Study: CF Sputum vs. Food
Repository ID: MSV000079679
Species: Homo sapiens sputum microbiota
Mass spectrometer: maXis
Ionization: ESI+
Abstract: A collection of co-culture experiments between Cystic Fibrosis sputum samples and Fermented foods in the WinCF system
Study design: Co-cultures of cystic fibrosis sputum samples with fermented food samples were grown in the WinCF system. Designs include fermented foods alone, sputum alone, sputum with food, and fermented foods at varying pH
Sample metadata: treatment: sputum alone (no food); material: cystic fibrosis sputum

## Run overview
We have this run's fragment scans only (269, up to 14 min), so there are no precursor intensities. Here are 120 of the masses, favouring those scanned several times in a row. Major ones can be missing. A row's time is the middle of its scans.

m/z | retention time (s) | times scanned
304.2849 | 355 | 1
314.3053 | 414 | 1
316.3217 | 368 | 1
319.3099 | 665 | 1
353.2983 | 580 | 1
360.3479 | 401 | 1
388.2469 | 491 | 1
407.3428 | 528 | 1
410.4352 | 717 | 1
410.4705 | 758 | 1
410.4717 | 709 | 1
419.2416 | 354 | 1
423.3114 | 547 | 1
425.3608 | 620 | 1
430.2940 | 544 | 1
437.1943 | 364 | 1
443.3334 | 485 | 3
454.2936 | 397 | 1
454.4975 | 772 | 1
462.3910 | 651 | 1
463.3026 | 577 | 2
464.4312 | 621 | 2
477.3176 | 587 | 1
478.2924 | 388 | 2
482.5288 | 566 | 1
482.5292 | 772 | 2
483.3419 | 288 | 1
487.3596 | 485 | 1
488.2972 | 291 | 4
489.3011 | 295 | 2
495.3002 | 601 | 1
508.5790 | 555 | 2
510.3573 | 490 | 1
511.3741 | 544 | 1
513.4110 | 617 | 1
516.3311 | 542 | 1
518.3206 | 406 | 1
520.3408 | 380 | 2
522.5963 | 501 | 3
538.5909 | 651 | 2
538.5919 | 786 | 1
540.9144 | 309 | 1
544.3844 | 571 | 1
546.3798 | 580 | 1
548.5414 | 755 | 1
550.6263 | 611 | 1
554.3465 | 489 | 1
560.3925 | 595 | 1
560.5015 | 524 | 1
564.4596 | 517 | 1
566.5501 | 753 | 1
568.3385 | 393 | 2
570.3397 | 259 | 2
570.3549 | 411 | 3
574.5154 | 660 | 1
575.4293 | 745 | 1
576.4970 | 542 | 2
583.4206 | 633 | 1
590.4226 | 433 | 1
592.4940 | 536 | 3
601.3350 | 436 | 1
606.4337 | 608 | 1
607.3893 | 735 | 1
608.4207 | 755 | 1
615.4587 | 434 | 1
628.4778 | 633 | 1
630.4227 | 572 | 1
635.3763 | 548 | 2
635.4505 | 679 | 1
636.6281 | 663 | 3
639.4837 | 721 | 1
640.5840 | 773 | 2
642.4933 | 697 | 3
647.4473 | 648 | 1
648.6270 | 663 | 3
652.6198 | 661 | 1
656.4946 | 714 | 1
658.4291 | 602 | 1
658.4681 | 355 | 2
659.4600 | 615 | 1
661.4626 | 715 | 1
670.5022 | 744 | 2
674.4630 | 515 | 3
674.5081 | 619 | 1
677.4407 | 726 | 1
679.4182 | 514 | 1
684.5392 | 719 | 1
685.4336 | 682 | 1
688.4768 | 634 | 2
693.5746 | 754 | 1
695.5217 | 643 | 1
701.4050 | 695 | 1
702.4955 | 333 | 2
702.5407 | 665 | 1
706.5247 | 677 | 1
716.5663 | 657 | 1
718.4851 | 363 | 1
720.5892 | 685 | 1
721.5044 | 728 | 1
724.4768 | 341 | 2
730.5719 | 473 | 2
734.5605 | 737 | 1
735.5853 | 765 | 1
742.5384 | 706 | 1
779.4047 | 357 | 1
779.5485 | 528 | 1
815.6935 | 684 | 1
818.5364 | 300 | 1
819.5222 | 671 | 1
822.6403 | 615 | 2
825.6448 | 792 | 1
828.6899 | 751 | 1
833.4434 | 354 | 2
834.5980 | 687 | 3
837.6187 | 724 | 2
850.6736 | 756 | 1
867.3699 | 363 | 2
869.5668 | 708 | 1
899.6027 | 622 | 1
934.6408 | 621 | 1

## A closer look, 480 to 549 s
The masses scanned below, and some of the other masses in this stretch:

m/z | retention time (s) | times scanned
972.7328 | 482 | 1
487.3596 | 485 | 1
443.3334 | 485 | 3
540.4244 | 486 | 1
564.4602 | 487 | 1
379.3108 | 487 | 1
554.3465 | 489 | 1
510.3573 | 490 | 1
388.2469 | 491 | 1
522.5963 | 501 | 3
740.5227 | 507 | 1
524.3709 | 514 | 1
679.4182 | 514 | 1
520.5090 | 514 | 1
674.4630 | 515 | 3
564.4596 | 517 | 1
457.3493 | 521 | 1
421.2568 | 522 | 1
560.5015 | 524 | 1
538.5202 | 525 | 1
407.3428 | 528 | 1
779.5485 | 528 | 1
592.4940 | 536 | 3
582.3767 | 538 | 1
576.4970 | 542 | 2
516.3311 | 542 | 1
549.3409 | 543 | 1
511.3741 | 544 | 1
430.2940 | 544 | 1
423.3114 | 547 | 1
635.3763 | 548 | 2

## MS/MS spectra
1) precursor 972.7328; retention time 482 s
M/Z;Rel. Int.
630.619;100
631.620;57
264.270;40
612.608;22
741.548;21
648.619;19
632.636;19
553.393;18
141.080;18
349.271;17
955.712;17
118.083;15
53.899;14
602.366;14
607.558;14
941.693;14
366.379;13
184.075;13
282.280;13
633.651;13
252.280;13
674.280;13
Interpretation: Probably Hex2Cer 42:2;O2, C54H101NO13, as [M+H]+.

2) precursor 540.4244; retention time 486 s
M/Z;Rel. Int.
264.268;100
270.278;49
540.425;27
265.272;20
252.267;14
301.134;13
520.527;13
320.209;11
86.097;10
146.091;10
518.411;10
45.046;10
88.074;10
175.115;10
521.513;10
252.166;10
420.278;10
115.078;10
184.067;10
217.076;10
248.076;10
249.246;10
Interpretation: Best ion formula, uncertain: C31H58NO6+. A better scan would help confirm this.

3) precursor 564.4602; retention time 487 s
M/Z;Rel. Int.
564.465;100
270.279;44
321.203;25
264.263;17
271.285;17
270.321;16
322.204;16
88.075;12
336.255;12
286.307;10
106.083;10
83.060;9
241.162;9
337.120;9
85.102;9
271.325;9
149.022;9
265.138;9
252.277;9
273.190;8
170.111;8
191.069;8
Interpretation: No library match. No confident formula. Fragments with one fitting formula: 88.075 C4H10NO+, 85.102 C6H13+, 83.060 C4H7N2+.

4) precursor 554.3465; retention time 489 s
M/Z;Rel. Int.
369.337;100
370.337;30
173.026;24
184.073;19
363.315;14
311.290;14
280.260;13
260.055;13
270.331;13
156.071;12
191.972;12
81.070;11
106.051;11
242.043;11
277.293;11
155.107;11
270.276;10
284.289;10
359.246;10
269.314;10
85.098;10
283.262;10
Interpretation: Best ion formula, uncertain: C26H53NO9P+.

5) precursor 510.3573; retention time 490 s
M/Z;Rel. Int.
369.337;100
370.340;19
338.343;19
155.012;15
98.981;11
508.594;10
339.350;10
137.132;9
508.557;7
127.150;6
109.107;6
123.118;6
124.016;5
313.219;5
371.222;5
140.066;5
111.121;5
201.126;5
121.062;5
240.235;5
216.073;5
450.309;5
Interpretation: [M+H]+ of LPE 20:0, C25H52NO7P (rule-based lipid annotation).
Fragment ions:
  124.016 = C2H7NO3P+
  137.132 = C10H17+
  155.012 = C3H8O5P+
  338.343 = C22H44NO+
  369.337 = C23H45O3+

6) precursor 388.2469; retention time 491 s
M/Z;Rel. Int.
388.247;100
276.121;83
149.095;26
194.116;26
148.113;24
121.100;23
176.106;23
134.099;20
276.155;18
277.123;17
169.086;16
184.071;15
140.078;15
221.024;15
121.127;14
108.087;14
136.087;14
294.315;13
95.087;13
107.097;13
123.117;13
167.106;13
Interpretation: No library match. No confident formula. Fragments with one fitting formula: 148.113 C10H14N+, 136.087 C7H10N3+, 123.117 C9H15+.

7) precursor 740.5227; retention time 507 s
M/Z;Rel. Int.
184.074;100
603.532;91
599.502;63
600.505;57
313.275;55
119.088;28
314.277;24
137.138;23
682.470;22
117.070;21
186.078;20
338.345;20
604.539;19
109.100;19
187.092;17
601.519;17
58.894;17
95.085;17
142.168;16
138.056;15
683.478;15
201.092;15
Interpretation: The ion is C41H75NO8P+.

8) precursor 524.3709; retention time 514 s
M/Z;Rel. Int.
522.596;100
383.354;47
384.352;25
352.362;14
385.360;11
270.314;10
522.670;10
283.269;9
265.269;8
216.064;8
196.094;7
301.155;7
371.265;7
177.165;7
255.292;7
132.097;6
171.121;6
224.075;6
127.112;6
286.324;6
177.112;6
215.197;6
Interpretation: Best ion formula, uncertain: C26H55NO7P+.

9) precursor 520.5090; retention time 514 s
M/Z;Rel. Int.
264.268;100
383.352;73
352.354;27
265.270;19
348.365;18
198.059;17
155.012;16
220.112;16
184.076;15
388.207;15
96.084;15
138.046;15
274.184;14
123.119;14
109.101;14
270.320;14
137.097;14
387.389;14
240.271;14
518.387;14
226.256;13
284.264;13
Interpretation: Lipid: Cer 18:1;O2/16:0 (C34H67NO3, [M+H-H2O]+).
Fragment ions:
  109.101 = C8H13+
  137.097 = C9H13O+
  264.268 = C18H34N+

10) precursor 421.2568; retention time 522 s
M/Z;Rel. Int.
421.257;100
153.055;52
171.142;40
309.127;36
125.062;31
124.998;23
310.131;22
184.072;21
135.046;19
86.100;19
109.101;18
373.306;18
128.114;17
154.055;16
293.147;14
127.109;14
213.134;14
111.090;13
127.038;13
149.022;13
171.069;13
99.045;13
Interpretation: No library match. No confident formula. Fragments with one fitting formula: 109.101 C8H13+, 99.045 C5H7O2+.

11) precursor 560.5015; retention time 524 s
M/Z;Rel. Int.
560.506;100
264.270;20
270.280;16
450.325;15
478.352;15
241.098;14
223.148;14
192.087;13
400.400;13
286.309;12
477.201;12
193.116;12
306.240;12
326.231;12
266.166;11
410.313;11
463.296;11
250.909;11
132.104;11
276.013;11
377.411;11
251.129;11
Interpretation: Best ion formula, uncertain: C34H67NNaO3+. Another ion of the same compound would help confirm this.

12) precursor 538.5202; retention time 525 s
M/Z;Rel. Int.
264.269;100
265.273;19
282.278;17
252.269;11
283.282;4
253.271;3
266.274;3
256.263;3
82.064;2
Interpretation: Fragments are those of a ceramide. Mass fits Cer 18:1;O2/16:0, C34H67NO3, as [M+H]+. Double-bond positions are not determined.
Fragment ions:
  252.269 = C17H34N+
  264.269 = C18H34N+

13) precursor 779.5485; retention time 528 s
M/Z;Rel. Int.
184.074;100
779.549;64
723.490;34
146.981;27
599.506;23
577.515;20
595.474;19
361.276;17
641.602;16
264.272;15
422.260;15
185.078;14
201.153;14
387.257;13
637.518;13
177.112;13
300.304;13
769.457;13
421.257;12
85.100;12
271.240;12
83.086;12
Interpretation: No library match. No confident formula. Neutral losses: C4H8 to 723.490. Fragments with one fitting formula: 83.086 C6H11+.

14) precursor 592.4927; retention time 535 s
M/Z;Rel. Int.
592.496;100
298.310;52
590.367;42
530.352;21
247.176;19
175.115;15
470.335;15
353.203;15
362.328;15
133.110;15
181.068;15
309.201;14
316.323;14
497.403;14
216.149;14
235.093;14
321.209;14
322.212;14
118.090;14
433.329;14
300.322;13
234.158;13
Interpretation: Best ion formula, uncertain: C36H66NO5+. A better scan would help confirm this.

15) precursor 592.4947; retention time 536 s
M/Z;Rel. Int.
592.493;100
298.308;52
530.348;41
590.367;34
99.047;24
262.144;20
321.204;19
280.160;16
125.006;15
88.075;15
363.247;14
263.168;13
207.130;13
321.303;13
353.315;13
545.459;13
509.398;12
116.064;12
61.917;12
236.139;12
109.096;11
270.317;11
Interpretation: Best ion formula, uncertain: C36H66NO5+. A better scan would help confirm this.

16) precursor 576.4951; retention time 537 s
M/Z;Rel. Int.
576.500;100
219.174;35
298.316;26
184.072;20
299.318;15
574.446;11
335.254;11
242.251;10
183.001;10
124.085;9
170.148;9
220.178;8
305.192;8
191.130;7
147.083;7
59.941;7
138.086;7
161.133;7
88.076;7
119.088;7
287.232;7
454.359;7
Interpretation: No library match. No confident formula. Fragments with one fitting formula: 161.133 C12H17+, 88.076 C4H10NO+.

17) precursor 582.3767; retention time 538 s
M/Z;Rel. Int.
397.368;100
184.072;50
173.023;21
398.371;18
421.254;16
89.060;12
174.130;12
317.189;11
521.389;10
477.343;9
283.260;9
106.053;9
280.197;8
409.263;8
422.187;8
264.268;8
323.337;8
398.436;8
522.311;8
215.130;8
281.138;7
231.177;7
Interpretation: Best ion formula, uncertain: C28H57NO9P+. (p = 0.88).
Fragment ions:
  89.060 = C4H9O2+
  264.268 = C18H34N+
  281.138 = C15H21O5+
  397.368 = C25H49O3+
  398.436 = C26H56NO+

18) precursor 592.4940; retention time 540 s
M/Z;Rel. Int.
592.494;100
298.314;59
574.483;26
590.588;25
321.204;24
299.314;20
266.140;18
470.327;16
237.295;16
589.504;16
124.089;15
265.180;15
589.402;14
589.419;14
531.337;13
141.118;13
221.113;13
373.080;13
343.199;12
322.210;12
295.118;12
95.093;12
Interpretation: Best ion formula, uncertain: C36H66NO5+. A better scan would help confirm this. Some main peaks are unassigned, so the spectrum may be mixed.

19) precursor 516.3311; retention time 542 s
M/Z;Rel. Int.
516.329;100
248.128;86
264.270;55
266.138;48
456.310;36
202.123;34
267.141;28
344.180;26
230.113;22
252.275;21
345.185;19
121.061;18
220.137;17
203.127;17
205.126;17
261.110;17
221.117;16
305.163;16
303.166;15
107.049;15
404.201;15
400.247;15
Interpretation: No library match. No confident formula. Neutral losses: C2H4O2 to 456.310.

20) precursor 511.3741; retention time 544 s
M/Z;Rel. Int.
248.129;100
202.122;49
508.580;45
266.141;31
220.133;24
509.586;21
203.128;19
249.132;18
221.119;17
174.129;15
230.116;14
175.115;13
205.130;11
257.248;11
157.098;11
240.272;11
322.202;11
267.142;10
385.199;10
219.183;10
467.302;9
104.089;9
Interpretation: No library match. No confident formula. Fragments with one fitting formula: 174.129 C12H16N+.

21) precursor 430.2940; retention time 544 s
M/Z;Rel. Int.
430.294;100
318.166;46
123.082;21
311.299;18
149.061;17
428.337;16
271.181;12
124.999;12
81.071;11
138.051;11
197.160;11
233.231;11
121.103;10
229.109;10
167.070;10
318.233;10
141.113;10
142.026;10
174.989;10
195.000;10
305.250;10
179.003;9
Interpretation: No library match. No confident formula. Fragments with one fitting formula: 141.113 C6H13N4+, 81.071 C6H9+.

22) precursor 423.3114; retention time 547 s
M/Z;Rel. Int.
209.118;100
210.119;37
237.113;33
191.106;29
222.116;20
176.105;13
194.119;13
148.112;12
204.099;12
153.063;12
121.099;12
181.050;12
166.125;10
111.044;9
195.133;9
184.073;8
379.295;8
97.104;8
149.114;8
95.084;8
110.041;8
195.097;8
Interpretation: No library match. No confident formula. Fragments with one fitting formula: 148.112 C10H14N+.

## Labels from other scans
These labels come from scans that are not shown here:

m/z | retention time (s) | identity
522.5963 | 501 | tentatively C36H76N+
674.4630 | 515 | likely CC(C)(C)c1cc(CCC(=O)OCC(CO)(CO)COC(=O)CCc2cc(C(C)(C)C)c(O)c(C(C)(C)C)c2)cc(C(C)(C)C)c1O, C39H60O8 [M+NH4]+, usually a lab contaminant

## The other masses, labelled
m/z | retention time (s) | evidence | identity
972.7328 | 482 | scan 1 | likely Hex2Cer 42:2;O2, C54H101NO13 [M+H]+
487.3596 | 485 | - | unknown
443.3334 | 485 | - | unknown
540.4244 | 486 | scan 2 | tentatively C31H58NO6+
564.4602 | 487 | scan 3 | unknown
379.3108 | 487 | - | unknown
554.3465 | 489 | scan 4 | tentatively C26H53NO9P+
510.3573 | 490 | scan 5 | LPE 20:0, C25H52NO7P [M+H]+
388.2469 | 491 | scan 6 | unknown
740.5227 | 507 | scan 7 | probably C41H75NO8P+
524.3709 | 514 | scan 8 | tentatively C26H55NO7P+
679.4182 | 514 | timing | probably [M+Na]+ of the molecule that gives 674.4630 (C39H60O8), usually a lab contaminant
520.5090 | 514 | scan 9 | Cer 18:1;O2/16:0, C34H67NO3 [M+H-H2O]+
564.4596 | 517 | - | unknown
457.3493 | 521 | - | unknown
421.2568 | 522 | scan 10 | unknown
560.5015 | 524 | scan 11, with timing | probably [M+Na]+ of the molecule that gives 538.5202 (Cer 18:1;O2/16:0)
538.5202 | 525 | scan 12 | Cer 18:1;O2/16:0, C34H67NO3 [M+H]+
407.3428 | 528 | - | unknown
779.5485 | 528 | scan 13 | unknown
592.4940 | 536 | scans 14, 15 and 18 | tentatively C36H66NO5+
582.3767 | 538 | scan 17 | tentatively C28H57NO9P+
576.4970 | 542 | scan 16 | unknown
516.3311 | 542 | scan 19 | unknown
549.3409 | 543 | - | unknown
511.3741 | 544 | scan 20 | unknown
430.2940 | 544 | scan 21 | unknown
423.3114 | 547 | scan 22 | unknown
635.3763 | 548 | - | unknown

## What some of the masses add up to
- At 515 s, 2 masses probably come from one molecule, likely CC(C)(C)c1cc(CCC(=O)OCC(CO)(CO)COC(=O)CCc2cc(C(C)(C)C)c(O)c(C(C)(C)C)c2)cc(C(C)(C)C)c1O (C39H60O8), usually a lab contaminant: 674.4630 [M+NH4]+ and 679.4182 [M+Na]+.
- At 525 s, 2 masses probably come from one molecule, Cer 18:1;O2/16:0 (C34H67NO3): 538.5202 [M+H]+ and 560.5015 [M+Na]+.